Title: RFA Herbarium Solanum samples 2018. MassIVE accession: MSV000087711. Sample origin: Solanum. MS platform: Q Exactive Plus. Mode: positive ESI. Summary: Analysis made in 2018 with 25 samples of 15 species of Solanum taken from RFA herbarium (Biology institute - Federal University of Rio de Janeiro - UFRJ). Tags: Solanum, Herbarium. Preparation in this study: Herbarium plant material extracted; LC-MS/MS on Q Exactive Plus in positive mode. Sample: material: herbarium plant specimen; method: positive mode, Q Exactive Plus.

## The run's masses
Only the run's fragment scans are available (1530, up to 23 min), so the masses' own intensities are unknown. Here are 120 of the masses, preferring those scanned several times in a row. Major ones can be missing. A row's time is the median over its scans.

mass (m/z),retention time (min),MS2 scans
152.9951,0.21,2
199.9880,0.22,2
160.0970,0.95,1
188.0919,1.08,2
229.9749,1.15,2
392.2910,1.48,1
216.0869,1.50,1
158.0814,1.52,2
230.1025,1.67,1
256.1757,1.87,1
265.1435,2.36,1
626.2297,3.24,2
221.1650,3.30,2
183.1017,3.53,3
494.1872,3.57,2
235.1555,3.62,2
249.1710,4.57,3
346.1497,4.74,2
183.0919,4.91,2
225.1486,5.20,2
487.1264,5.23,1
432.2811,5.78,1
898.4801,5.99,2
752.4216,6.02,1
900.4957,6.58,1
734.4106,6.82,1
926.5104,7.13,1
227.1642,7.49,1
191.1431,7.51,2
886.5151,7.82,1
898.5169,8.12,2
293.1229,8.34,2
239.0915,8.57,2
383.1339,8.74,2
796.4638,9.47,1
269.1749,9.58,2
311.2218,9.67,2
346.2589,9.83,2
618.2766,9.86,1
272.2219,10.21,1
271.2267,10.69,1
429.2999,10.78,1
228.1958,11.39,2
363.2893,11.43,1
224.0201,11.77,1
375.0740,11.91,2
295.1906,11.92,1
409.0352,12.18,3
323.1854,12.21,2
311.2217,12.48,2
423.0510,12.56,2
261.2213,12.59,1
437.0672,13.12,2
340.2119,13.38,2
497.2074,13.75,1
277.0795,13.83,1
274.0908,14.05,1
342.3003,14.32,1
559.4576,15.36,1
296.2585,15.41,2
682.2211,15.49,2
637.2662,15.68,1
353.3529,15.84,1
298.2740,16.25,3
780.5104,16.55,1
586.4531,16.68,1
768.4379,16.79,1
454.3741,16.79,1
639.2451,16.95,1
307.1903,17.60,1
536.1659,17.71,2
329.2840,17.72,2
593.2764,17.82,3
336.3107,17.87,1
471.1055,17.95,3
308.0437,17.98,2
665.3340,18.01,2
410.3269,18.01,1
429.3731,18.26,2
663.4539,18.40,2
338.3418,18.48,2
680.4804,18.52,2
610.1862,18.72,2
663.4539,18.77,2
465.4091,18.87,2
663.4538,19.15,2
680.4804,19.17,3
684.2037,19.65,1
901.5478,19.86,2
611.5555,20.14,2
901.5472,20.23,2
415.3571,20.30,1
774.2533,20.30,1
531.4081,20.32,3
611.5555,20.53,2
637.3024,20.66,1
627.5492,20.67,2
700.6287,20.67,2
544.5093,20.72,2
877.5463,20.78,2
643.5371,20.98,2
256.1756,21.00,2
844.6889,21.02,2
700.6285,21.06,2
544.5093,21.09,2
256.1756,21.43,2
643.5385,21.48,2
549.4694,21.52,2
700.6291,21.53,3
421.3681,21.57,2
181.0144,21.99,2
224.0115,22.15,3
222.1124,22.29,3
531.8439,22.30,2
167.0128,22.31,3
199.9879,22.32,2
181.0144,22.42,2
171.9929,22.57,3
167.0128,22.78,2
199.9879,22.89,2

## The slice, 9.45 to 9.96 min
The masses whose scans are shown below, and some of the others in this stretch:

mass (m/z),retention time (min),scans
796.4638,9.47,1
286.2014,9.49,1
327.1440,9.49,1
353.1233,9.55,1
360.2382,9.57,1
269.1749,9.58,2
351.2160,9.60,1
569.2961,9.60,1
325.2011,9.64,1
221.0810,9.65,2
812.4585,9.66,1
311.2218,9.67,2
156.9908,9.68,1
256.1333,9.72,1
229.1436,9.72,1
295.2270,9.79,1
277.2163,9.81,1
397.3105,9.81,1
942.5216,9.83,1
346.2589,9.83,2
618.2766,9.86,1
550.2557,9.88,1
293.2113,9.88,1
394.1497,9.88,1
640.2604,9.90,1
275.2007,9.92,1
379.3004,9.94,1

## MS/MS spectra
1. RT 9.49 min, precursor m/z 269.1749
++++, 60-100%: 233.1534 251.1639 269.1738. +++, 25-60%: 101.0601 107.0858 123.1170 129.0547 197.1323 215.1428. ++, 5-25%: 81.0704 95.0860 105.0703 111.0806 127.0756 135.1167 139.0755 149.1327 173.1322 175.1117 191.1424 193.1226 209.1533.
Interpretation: Composition C15H25O4+; not identified further.
Peak assignments:
- 81.0704: C6H9+ (loss of C9H16O4)
- 95.0860: C7H11+ (loss of C8H14O4)
- 101.0601: C5H9O2+ (loss of C10H16O2)
- 105.0703: C8H9+ (loss of C7H16O4)
- 107.0858: C8H11+ (loss of C7H14O4)
- 111.0806: C7H11O+ (loss of C8H14O3)
- 123.1170: C9H15+ (loss of C6H10O4)
- 127.0756: C7H11O2+ (loss of C8H14O2)
- 129.0547: C6H9O3+ (loss of C9H16O)
- 135.1167: C10H15+ (loss of C5H10O4)
- 139.0755: C8H11O2+ (loss of C7H14O2)
- 149.1327: C11H17+ (loss of C4H8O4)
- 173.1322: C13H17+
- 175.1117: C12H15O+
- 191.1424: C13H19O+ (loss of C2H6O3)
- 193.1226: C12H17O2+ (loss of C3H8O2)
- 197.1323: C15H17+
- 209.1533: C13H21O2+ (loss of C2H4O2)
- 215.1428: C15H19O+ (loss of 3 H2O)
- 233.1534: C15H21O2+ (loss of 2 H2O)
- 251.1639: C15H23O3+ (loss of H2O)
- 269.1738: C15H25O4+ precursor

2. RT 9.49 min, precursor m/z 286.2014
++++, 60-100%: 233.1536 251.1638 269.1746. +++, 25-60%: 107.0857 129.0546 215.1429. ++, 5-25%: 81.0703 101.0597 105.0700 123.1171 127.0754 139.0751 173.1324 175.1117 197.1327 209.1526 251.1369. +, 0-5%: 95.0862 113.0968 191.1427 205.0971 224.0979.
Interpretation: Composition C15H28NO4+; not identified further.
Peak assignments:
- 81.0703: C6H9+
- 95.0862: C7H11+ (loss of C8H17NO4)
- 101.0597: C5H9O2+ (loss of C10H19NO2)
- 105.0700: C8H9+
- 107.0857: C8H11+ (loss of C7H17NO4)
- 123.1171: C9H15+ (loss of C6H13NO4)
- 127.0754: C7H11O2+ (loss of C8H17NO2)
- 129.0546: C6H9O3+ (loss of C9H19NO)
- 139.0751: C8H11O2+ (loss of C7H17NO2)
- 173.1324: C13H17+
- 175.1117: C12H15O+
- 197.1327: C15H17+
- 215.1429: C15H19O+
- 233.1536: C15H21O2+ (loss of 2 H2O + NH3)
- 251.1638: C15H23O3+ (loss of H2O + NH3)
- 269.1746: C15H25O4+ (loss of NH3)

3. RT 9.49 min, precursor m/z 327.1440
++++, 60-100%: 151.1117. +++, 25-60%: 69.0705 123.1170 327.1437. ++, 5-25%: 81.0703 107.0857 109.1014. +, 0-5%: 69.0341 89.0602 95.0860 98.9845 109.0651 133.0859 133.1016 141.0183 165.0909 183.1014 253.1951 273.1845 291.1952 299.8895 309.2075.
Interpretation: Composition C16H23O7+; not identified further.
Peak assignments:
- 69.0705: C5H9+
- 81.0703: C6H9+
- 89.0602: C4H9O2+
- 107.0857: C8H11+
- 109.1014: C8H13+
- 123.1170: C9H15+
- 151.1117: C10H15O+ (loss of C6H8O6)
- 327.1437: C16H23O7+ precursor

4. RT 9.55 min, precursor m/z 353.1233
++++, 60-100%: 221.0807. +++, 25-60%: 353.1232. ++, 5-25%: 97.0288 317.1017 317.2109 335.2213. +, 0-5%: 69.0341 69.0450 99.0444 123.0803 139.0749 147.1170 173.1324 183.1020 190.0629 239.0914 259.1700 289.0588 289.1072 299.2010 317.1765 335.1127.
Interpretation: Ion C17H21O8+, likely [M+H]+ of C17H20O8; structure open.
Peak assignments:
- 97.0288: C5H5O2+
- 221.0807: C12H13O4+ (loss of C5H8O4)
- 317.1017: C17H17O6+ (loss of 2 H2O)
- 335.1127: C17H19O7+ (loss of H2O)
- 353.1232: C17H21O8+ precursor

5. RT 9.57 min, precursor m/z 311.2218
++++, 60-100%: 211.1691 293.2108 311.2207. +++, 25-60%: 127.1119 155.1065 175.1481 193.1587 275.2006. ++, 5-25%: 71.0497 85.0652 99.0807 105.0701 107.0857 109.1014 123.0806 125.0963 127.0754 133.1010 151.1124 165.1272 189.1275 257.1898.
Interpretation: Composition C18H31O4+; not identified further.
Peak assignments:
- 71.0497: C4H7O+
- 85.0652: C5H9O+
- 99.0807: C6H11O+
- 105.0701: C8H9+
- 107.0857: C8H11+
- 109.1014: C8H13+
- 123.0806: C8H11O+ (loss of C10H20O3)
- 125.0963: C8H13O+ (loss of C10H18O3)
- 127.0754: C7H11O2+ (loss of C11H20O2)
- 127.1119: C8H15O+ (loss of C10H16O3)
- 133.1010: C10H13+ (loss of C8H18O4)
- 151.1124: C10H15O+ (loss of C8H16O3)
- 155.1065: C9H15O2+ (loss of C9H16O2)
- 165.1272: C11H17O+ (loss of C7H14O3)
- 175.1481: C13H19+ (loss of C5H12O4)
- 193.1587: C13H21O+ (loss of C5H10O3)
- 211.1691: C13H23O2+ (loss of C5H8O2)
- 257.1898: C18H25O+ (loss of 3 H2O)
- 275.2006: C18H27O2+ (loss of 2 H2O)
- 293.2108: C18H29O3+ (loss of H2O)
- 311.2207: C18H31O4+ precursor

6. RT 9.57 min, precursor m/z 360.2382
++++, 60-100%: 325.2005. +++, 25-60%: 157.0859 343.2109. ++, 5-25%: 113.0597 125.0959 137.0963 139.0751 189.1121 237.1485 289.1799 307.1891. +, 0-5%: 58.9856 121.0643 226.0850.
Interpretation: Composition C18H34NO6+; not identified further.
Peak assignments:
- 113.0597: C6H9O2+
- 121.0643: C8H9O+
- 125.0959: C8H13O+
- 137.0963: C9H13O+
- 139.0751: C8H11O2+
- 157.0859: C8H13O3+
- 189.1121: C9H17O4+ (loss of C9H17NO2)
- 289.1799: C18H25O3+
- 325.2005: C18H29O5+ (loss of H2O + NH3)
- 343.2109: C18H31O6+ (loss of NH3)

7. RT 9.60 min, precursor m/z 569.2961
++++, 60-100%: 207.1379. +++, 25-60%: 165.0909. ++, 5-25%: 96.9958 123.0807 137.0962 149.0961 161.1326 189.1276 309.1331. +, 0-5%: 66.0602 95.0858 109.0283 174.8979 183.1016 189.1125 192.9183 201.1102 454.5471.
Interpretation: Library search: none. Tentative formulas, best first: C29H45O11+ 0.87. If C29H45O11+: fragments: 309.1331 C16H21O6+, 207.1379 C13H19O2+, 189.1276 C13H17O+, 183.1016 C10H15O3+, 165.0909 C10H13O2+, 161.1326 C12H17+, 149.0961 C10H13O+, 137.0962 C9H13O+, 123.0807 C8H11O+, 109.0283 C6H5O2+, 95.0858 C7H11+.

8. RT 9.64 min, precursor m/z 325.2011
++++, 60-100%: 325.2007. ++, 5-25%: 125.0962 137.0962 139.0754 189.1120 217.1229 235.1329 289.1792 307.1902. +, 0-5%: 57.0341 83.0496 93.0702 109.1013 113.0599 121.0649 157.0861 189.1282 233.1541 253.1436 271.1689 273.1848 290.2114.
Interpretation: Composition C18H29O5+; not identified further.
Peak assignments:
- 57.0341: C3H5O+
- 83.0496: C5H7O+
- 93.0702: C7H9+
- 109.1013: C8H13+
- 113.0599: C6H9O2+
- 121.0649: C8H9O+
- 125.0962: C8H13O+
- 137.0962: C9H13O+ (loss of C9H16O4)
- 139.0754: C8H11O2+ (loss of C10H18O3)
- 157.0861: C8H13O3+ (loss of C10H16O2)
- 189.1120: C9H17O4+ (loss of C9H12O)
- 189.1282: C13H17O+ (loss of C5H12O4)
- 233.1541: C15H21O2+ (loss of C3H8O3)
- 235.1329: C14H19O3+ (loss of C4H10O2)
- 253.1436: C14H21O4+ (loss of C4H8O)
- 271.1689: C18H23O2+ (loss of 3 H2O)
- 289.1792: C18H25O3+ (loss of 2 H2O)
- 307.1902: C18H27O4+ (loss of H2O)
- 325.2007: C18H29O5+ precursor

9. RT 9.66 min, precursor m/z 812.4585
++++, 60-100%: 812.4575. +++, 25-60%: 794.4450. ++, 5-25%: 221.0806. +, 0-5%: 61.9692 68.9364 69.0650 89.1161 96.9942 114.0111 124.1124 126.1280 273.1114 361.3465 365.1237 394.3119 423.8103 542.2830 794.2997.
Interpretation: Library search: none. No formula scored well. Small ions: 126.1280 C8H16N+, 124.1124 C8H14N+.

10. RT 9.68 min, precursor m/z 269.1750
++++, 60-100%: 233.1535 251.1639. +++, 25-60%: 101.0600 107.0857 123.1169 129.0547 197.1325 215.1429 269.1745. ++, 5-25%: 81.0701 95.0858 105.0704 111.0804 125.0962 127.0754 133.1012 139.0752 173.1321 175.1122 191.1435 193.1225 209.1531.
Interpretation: Composition C15H25O4+; not identified further.
Peak assignments:
- 81.0701: C6H9+ (loss of C9H16O4)
- 95.0858: C7H11+ (loss of C8H14O4)
- 101.0600: C5H9O2+ (loss of C10H16O2)
- 105.0704: C8H9+ (loss of C7H16O4)
- 107.0857: C8H11+ (loss of C7H14O4)
- 111.0804: C7H11O+ (loss of C8H14O3)
- 123.1169: C9H15+ (loss of C6H10O4)
- 125.0962: C8H13O+ (loss of C7H12O3)
- 127.0754: C7H11O2+ (loss of C8H14O2)
- 129.0547: C6H9O3+ (loss of C9H16O)
- 133.1012: C10H13+ (loss of C5H12O4)
- 139.0752: C8H11O2+ (loss of C7H14O2)
- 173.1321: C13H17+
- 175.1122: C12H15O+
- 191.1435: C13H19O+ (loss of C2H6O3)
- 193.1225: C12H17O2+ (loss of C3H8O2)
- 197.1325: C15H17+
- 209.1531: C13H21O2+ (loss of C2H4O2)
- 215.1429: C15H19O+ (loss of 3 H2O)
- 233.1535: C15H21O2+ (loss of 2 H2O)
- 251.1639: C15H23O3+ (loss of H2O)
- 269.1745: C15H25O4+ precursor

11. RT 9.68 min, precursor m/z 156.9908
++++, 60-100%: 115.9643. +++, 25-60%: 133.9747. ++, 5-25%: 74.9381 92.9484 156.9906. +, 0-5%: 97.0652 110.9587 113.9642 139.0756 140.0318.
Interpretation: Reads as inorganic or metal-containing ion.

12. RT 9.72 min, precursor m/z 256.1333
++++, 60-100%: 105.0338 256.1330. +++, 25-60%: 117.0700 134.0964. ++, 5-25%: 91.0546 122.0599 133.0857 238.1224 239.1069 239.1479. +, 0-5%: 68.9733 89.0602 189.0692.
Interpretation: Ion C16H18NO2+, likely [M+H]+ of C16H17NO2; structure open.
Chance of each structure for C16H17NO2 [M+H]+:
- N-Benzoyl-L-phenylalaninol, O=C(NC(CO)Cc1ccccc1)c1ccccc1 42%
- none of these 58%
Peak assignments:
- 91.0546: C7H7+ (loss of C9H11NO2)
- 105.0338: C7H5O+ (loss of C9H13NO)
- 117.0700: C9H9+ (loss of C7H9NO2)
- 122.0599: C7H8NO+ (loss of C9H10O)
- 134.0964: C9H12N+ (loss of C7H6O2)
- 238.1224: C16H16NO+ (loss of H2O)
- 239.1069: C16H15O2+ (loss of NH3)
- 256.1330: C16H18NO2+ precursor

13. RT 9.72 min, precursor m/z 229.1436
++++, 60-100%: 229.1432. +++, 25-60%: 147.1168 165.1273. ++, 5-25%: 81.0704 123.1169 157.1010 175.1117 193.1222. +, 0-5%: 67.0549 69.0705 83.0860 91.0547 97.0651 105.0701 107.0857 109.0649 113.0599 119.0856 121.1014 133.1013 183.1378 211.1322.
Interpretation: Tentative: FA 12:2;O2 (C12H20O4, [M+H]+).
Peak assignments:
- 67.0549: C5H7+ (loss of C7H14O4)
- 69.0705: C5H9+ (loss of C7H12O4)
- 81.0704: C6H9+ (loss of C6H12O4)
- 83.0860: C6H11+ (loss of C6H10O4)
- 91.0547: C7H7+
- 97.0651: C6H9O+ (loss of C6H12O3)
- 105.0701: C8H9+
- 107.0857: C8H11+ (loss of C4H10O4)
- 109.0649: C7H9O+ (loss of C5H12O3)
- 113.0599: C6H9O2+ (loss of C6H12O2)
- 119.0856: C9H11+
- 121.1014: C9H13+ (loss of C3H8O4)
- 123.1169: C9H15+ (loss of C3H6O4)
- 133.1013: C10H13+
- 147.1168: C11H15+
- 157.1010: C12H13+
- 165.1273: C11H17O+ (loss of CH2O2 + H2O)
- 175.1117: C12H15O+ (loss of 3 H2O)
- 183.1378: C11H19O2+ (loss of CH2O2)
- 193.1222: C12H17O2+ (loss of 2 H2O)
- 229.1432: C12H21O4+ precursor

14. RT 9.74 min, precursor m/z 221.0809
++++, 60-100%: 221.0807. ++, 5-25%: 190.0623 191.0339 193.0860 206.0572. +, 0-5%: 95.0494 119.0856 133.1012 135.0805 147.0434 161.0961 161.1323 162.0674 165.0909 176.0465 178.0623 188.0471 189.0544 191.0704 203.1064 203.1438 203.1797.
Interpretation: Putatively 3,4,5-Trimethoxycinnamic acid (C12H14O5, [M+H-H2O]+): COc1cc(C=CC(=O)O)cc(OC)c1OC.
Peak assignments:
- 147.0434: C9H7O2+ coumaroyl acylium
- 162.0674: C10H10O2+•
- 178.0623: C10H10O3+•
- 189.0544: C11H9O3+ (loss of CH4O)
- 190.0623: C11H10O3+•
- 191.0339: C10H7O4+ (loss of C2H6)
- 191.0704: C11H11O3+ (loss of CH2O)
- 193.0860: C11H13O3+ (loss of CO)
- 206.0572: C11H10O4+•
- 221.0807: C12H13O4+ precursor

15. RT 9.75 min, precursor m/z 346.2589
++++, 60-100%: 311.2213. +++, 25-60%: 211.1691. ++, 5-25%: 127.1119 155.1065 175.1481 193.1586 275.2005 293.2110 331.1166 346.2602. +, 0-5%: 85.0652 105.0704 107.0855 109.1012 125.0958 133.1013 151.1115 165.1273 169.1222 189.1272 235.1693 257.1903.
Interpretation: Ion C18H36NO5+, likely [M+NH4]+ of C18H32O5; structure open.
Peak assignments:
- 127.1119: C8H15O+
- 151.1115: C10H15O+
- 155.1065: C9H15O2+ (loss of C9H21NO3)
- 169.1222: C10H17O2+ (loss of C8H19NO3)
- 175.1481: C13H19+
- 211.1691: C13H23O2+ (loss of C5H13NO3)
- 275.2005: C18H27O2+
- 293.2110: C18H29O3+ (loss of 2 H2O + NH3)
- 311.2213: C18H31O4+ (loss of H2O + NH3)
- 346.2602: C18H36NO5+ precursor

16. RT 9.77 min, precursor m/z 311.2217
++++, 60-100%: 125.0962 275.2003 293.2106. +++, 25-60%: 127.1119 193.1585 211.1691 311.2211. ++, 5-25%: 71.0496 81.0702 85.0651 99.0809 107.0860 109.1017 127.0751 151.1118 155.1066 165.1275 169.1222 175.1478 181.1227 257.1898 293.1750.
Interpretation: Composition C18H31O4+; not identified further.
Peak assignments:
- 71.0496: C4H7O+
- 81.0702: C6H9+
- 85.0651: C5H9O+
- 99.0809: C6H11O+
- 107.0860: C8H11+
- 109.1017: C8H13+
- 125.0962: C8H13O+ (loss of C10H18O3)
- 127.0751: C7H11O2+ (loss of C11H20O2)
- 127.1119: C8H15O+ (loss of C10H16O3)
- 151.1118: C10H15O+ (loss of C8H16O3)
- 155.1066: C9H15O2+ (loss of C9H16O2)
- 165.1275: C11H17O+ (loss of C7H14O3)
- 169.1222: C10H17O2+ (loss of C8H14O2)
- 175.1478: C13H19+ (loss of C5H12O4)
- 181.1227: C11H17O2+ (loss of C7H14O2)
- 193.1585: C13H21O+ (loss of C5H10O3)
- 211.1691: C13H23O2+ (loss of C5H8O2)
- 257.1898: C18H25O+ (loss of 3 H2O)
- 275.2003: C18H27O2+ (loss of 2 H2O)
- 293.2106: C18H29O3+ (loss of H2O)
- 311.2211: C18H31O4+ precursor

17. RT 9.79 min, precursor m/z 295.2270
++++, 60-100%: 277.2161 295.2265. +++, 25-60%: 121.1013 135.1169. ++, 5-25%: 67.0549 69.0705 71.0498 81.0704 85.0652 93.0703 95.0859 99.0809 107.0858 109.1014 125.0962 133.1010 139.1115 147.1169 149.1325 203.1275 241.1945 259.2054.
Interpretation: Composition C18H31O3+; not identified further.
Peak assignments:
- 67.0549: C5H7+
- 69.0705: C5H9+
- 71.0498: C4H7O+
- 81.0704: C6H9+
- 85.0652: C5H9O+
- 93.0703: C7H9+
- 95.0859: C7H11+
- 99.0809: C6H11O+ (loss of C12H20O2)
- 107.0858: C8H11+ (loss of C10H20O3)
- 109.1014: C8H13+ (loss of C10H18O3)
- 121.1013: C9H13+ (loss of C9H18O3)
- 125.0962: C8H13O+ (loss of C10H18O2)
- 133.1010: C10H13+ (loss of C8H18O3)
- 135.1169: C10H15+ (loss of C8H16O3)
- 139.1115: C9H15O+ (loss of C9H16O2)
- 147.1169: C11H15+ (loss of C7H16O3)
- 149.1325: C11H17+ (loss of C7H14O3)
- 241.1945: C18H25+ (loss of 3 H2O)
- 259.2054: C18H27O+ (loss of 2 H2O)
- 277.2161: C18H29O2+ (loss of H2O)
- 295.2265: C18H31O3+ precursor

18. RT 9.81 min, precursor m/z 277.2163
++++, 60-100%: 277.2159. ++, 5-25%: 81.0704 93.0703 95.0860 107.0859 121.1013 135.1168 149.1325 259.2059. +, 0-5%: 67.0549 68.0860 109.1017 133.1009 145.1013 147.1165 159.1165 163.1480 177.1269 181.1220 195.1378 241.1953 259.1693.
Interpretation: Composition C18H29O2+; not identified further. Class: Fatty Acyls.
Peak assignments:
- 67.0549: C5H7+
- 81.0704: C6H9+ (loss of C12H20O2)
- 93.0703: C7H9+ (loss of C11H20O2)
- 95.0860: C7H11+ (loss of C11H18O2)
- 107.0859: C8H11+ (loss of C10H18O2)
- 109.1017: C8H13+ (loss of C10H16O2)
- 121.1013: C9H13+ (loss of C9H16O2)
- 133.1009: C10H13+ (loss of C8H16O2)
- 135.1168: C10H15+ (loss of C8H14O2)
- 145.1013: C11H13+ (loss of C7H16O2)
- 147.1165: C11H15+ (loss of C7H14O2)
- 149.1325: C11H17+ (loss of C7H12O2)
- 159.1165: C12H15+ (loss of C6H14O2)
- 163.1480: C12H19+ (loss of C6H10O2)
- 177.1269: C12H17O+ (loss of C6H12O)
- 181.1220: C11H17O2+ (loss of C7H12)
- 195.1378: C12H19O2+ (loss of C6H10)
- 241.1953: C18H25+ (loss of 2 H2O)
- 259.2059: C18H27O+ (loss of H2O)
- 277.2159: C18H29O2+ precursor

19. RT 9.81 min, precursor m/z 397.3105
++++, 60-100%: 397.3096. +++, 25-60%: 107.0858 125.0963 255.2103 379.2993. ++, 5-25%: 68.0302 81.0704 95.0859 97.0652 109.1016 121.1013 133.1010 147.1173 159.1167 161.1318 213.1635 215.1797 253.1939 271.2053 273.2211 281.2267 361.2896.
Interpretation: Composition C27H41O2+; not identified further.
Peak assignments:
- 81.0704: C6H9+
- 95.0859: C7H11+
- 97.0652: C6H9O+
- 107.0858: C8H11+
- 109.1016: C8H13+
- 121.1013: C9H13+
- 125.0963: C8H13O+
- 133.1010: C10H13+
- 147.1173: C11H15+
- 159.1167: C12H15+
- 161.1318: C12H17+
- 213.1635: C16H21+ (loss of C11H20O2)
- 215.1797: C16H23+ (loss of C11H18O2)
- 255.2103: C19H27+ (loss of C8H14O2)
- 271.2053: C19H27O+ (loss of C8H14O)
- 273.2211: C19H29O+ (loss of C8H12O)
- 281.2267: C21H29+ (loss of C6H12O2)
- 361.2896: C27H37+ (loss of 2 H2O)
- 379.2993: C27H39O+ (loss of H2O)
- 397.3096: C27H41O2+ precursor

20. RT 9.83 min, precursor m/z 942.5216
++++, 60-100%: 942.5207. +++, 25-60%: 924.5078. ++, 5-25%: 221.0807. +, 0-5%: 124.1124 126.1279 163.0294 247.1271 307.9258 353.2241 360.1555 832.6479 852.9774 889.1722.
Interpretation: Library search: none. No formula scored well. Small ions: 126.1279 C8H16N+, 124.1124 C8H14N+.

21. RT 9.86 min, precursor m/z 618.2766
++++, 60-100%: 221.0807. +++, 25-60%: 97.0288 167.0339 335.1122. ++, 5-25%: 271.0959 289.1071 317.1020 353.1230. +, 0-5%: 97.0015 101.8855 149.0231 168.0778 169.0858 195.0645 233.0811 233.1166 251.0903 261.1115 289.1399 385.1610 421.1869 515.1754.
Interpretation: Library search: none. Tentative formulas, best first: C28H44NO14+ 0.76. Top candidate: [M+NH4]+ of C28H40O14. If C28H44NO14+: assigned ions: 353.1230 C17H21O8+, 335.1122 C17H19O7+, 317.1020 C17H17O6+, 289.1071 C16H17O5+, 271.0959 C16H15O4+, 221.0807 C12H13O4+, 169.0858 C9H13O3+, 167.0339 C8H7O4+, 97.0288 C5H5O2+.

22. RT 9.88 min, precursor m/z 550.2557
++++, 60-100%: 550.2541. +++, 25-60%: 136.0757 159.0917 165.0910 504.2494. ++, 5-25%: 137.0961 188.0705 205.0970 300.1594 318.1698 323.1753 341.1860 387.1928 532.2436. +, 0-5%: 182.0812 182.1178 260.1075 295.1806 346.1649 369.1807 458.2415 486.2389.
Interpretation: Ion C30H36N3O7+, likely [M+H]+ of C30H35N3O7; structure open.
Peak assignments:
- 136.0757: C8H10NO+
- 137.0961: C9H13O+
- 159.0917: C10H11N2+
- 165.0910: C10H13O2+
- 182.0812: C9H12NO3+
- 182.1178: C10H16NO2+
- 188.0705: C11H10NO2+
- 205.0970: C11H13N2O2+
- 260.1075: C18H14NO+
- 295.1806: C19H23N2O+
- 300.1594: C18H22NO3+
- 318.1698: C18H24NO4+
- 323.1753: C20H23N2O2+
- 341.1860: C20H25N2O3+
- 346.1649: C19H24NO5+
- 369.1807: C21H25N2O4+ (loss of C9H11NO3)
- 486.2389: C29H32N3O4+ (loss of CH2O2 + H2O)
- 504.2494: C29H34N3O5+ (loss of CH2O2)
- 532.2436: C30H34N3O6+ (loss of H2O)
- 550.2541: C30H36N3O7+ precursor

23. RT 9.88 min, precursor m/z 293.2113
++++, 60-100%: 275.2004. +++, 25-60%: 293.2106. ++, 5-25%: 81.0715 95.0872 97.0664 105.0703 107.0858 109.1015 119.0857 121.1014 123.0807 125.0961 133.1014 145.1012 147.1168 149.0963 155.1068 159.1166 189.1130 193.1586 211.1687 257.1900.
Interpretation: Composition C18H29O3+; not identified further.
Peak assignments:
- 105.0703: C8H9+ (loss of C10H20O3)
- 107.0858: C8H11+ (loss of C10H18O3)
- 109.1015: C8H13+ (loss of C10H16O3)
- 119.0857: C9H11+ (loss of C9H18O3)
- 121.1014: C9H13+ (loss of C9H16O3)
- 123.0807: C8H11O+ (loss of C10H18O2)
- 125.0961: C8H13O+ (loss of C10H16O2)
- 133.1014: C10H13+ (loss of C8H16O3)
- 145.1012: C11H13+ (loss of C7H16O3)
- 147.1168: C11H15+ (loss of C7H14O3)
- 149.0963: C10H13O+ (loss of C8H16O2)
- 155.1068: C9H15O2+ (loss of C9H14O)
- 159.1166: C12H15+ (loss of C6H14O3)
- 193.1586: C13H21O+ (loss of C5H8O2)
- 211.1687: C13H23O2+ (loss of C5H6O)
- 257.1900: C18H25O+ (loss of 2 H2O)
- 275.2004: C18H27O2+ (loss of H2O)
- 293.2106: C18H29O3+ precursor

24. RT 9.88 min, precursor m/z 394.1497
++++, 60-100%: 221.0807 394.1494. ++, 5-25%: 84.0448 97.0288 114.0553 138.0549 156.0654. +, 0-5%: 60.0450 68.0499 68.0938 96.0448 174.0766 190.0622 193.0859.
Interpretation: Ion formula probably C19H24NO8+.
Peak assignments:
- 84.0448: C4H6NO+
- 96.0448: C5H6NO+
- 97.0288: C5H5O2+
- 114.0553: C5H8NO2+
- 138.0549: C7H8NO2+
- 156.0654: C7H10NO3+
- 221.0807: C12H13O4+ (loss of C7H11NO4)
- 394.1494: C19H24NO8+ precursor

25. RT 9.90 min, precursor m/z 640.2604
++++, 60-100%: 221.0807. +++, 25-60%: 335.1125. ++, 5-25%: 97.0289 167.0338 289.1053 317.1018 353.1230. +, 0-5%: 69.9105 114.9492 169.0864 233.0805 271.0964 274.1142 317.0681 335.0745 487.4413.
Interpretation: Ion formula probably C30H42NO14+.
Peak assignments:
- 97.0289: C5H5O2+
- 167.0338: C8H7O4+
- 221.0807: C12H13O4+
- 233.0805: C13H13O4+
- 317.1018: C17H17O6+
- 335.1125: C17H19O7+
- 353.1230: C17H21O8+

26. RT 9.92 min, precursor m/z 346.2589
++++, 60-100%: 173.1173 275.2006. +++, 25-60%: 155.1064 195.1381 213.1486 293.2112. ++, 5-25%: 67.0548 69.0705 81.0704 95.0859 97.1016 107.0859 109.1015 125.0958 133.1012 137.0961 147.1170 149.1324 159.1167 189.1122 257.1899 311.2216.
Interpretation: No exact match. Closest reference: FA 18:1;O3 ([M+NH4]+ 348.2744), shifted by -2.0157 (-H2). Formula C18H32O5, [M+NH4]+. The formula is firmer than the structure.
Peak assignments:
- 107.0859: C8H11+
- 109.1015: C8H13+
- 125.0958: C8H13O+
- 133.1012: C10H13+
- 137.0961: C9H13O+
- 147.1170: C11H15+
- 149.1324: C11H17+
- 155.1064: C9H15O2+ (loss of C9H21NO3)
- 159.1167: C12H15+
- 173.1173: C9H17O3+ (loss of C9H19NO2)
- 213.1486: C12H21O3+ (loss of C6H15NO2)
- 257.1899: C18H25O+
- 275.2006: C18H27O2+
- 293.2112: C18H29O3+ (loss of 2 H2O + NH3)
- 311.2216: C18H31O4+ (loss of H2O + NH3)

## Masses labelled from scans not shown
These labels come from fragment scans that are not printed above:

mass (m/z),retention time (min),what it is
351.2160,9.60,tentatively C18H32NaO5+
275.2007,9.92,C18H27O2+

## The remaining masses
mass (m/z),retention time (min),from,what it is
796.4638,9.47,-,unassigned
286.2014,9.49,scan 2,C15H28NO4+
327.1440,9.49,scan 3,C16H23O7+
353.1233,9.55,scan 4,probably C17H20O8 [M+H]+
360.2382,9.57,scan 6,C18H34NO6+
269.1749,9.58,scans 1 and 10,C15H25O4+
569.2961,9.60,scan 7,unassigned
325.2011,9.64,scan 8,C18H29O5+
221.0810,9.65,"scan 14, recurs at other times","putatively 3,4,5-Trimethoxycinnamic acid, C12H14O5 [M+H-H2O]+ (perhaps background, or a peak's tail)"
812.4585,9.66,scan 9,unassigned
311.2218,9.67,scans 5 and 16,C18H31O4+
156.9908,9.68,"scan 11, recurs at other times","probably an inorganic or metal-containing ion (perhaps background, or a peak's tail)"
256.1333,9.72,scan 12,probably C16H17NO2 [M+H]+
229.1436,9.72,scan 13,"tentatively FA 12:2;O2 or an isomer, C12H20O4 [M+H]+"
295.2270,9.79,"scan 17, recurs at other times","C18H31O3+ (perhaps background, or a peak's tail)"
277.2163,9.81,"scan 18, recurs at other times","C18H29O2+ (perhaps background, or a peak's tail)"
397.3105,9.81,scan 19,C27H41O2+
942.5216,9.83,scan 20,unassigned
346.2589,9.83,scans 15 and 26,probably C18H32O5 [M+NH4]+
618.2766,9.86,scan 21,unassigned
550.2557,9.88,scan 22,probably C30H35N3O7 [M+H]+
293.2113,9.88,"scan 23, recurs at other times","C18H29O3+ (perhaps background, or a peak's tail)"
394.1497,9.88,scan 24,tentatively C19H24NO8+
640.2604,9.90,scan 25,tentatively C30H42NO14+
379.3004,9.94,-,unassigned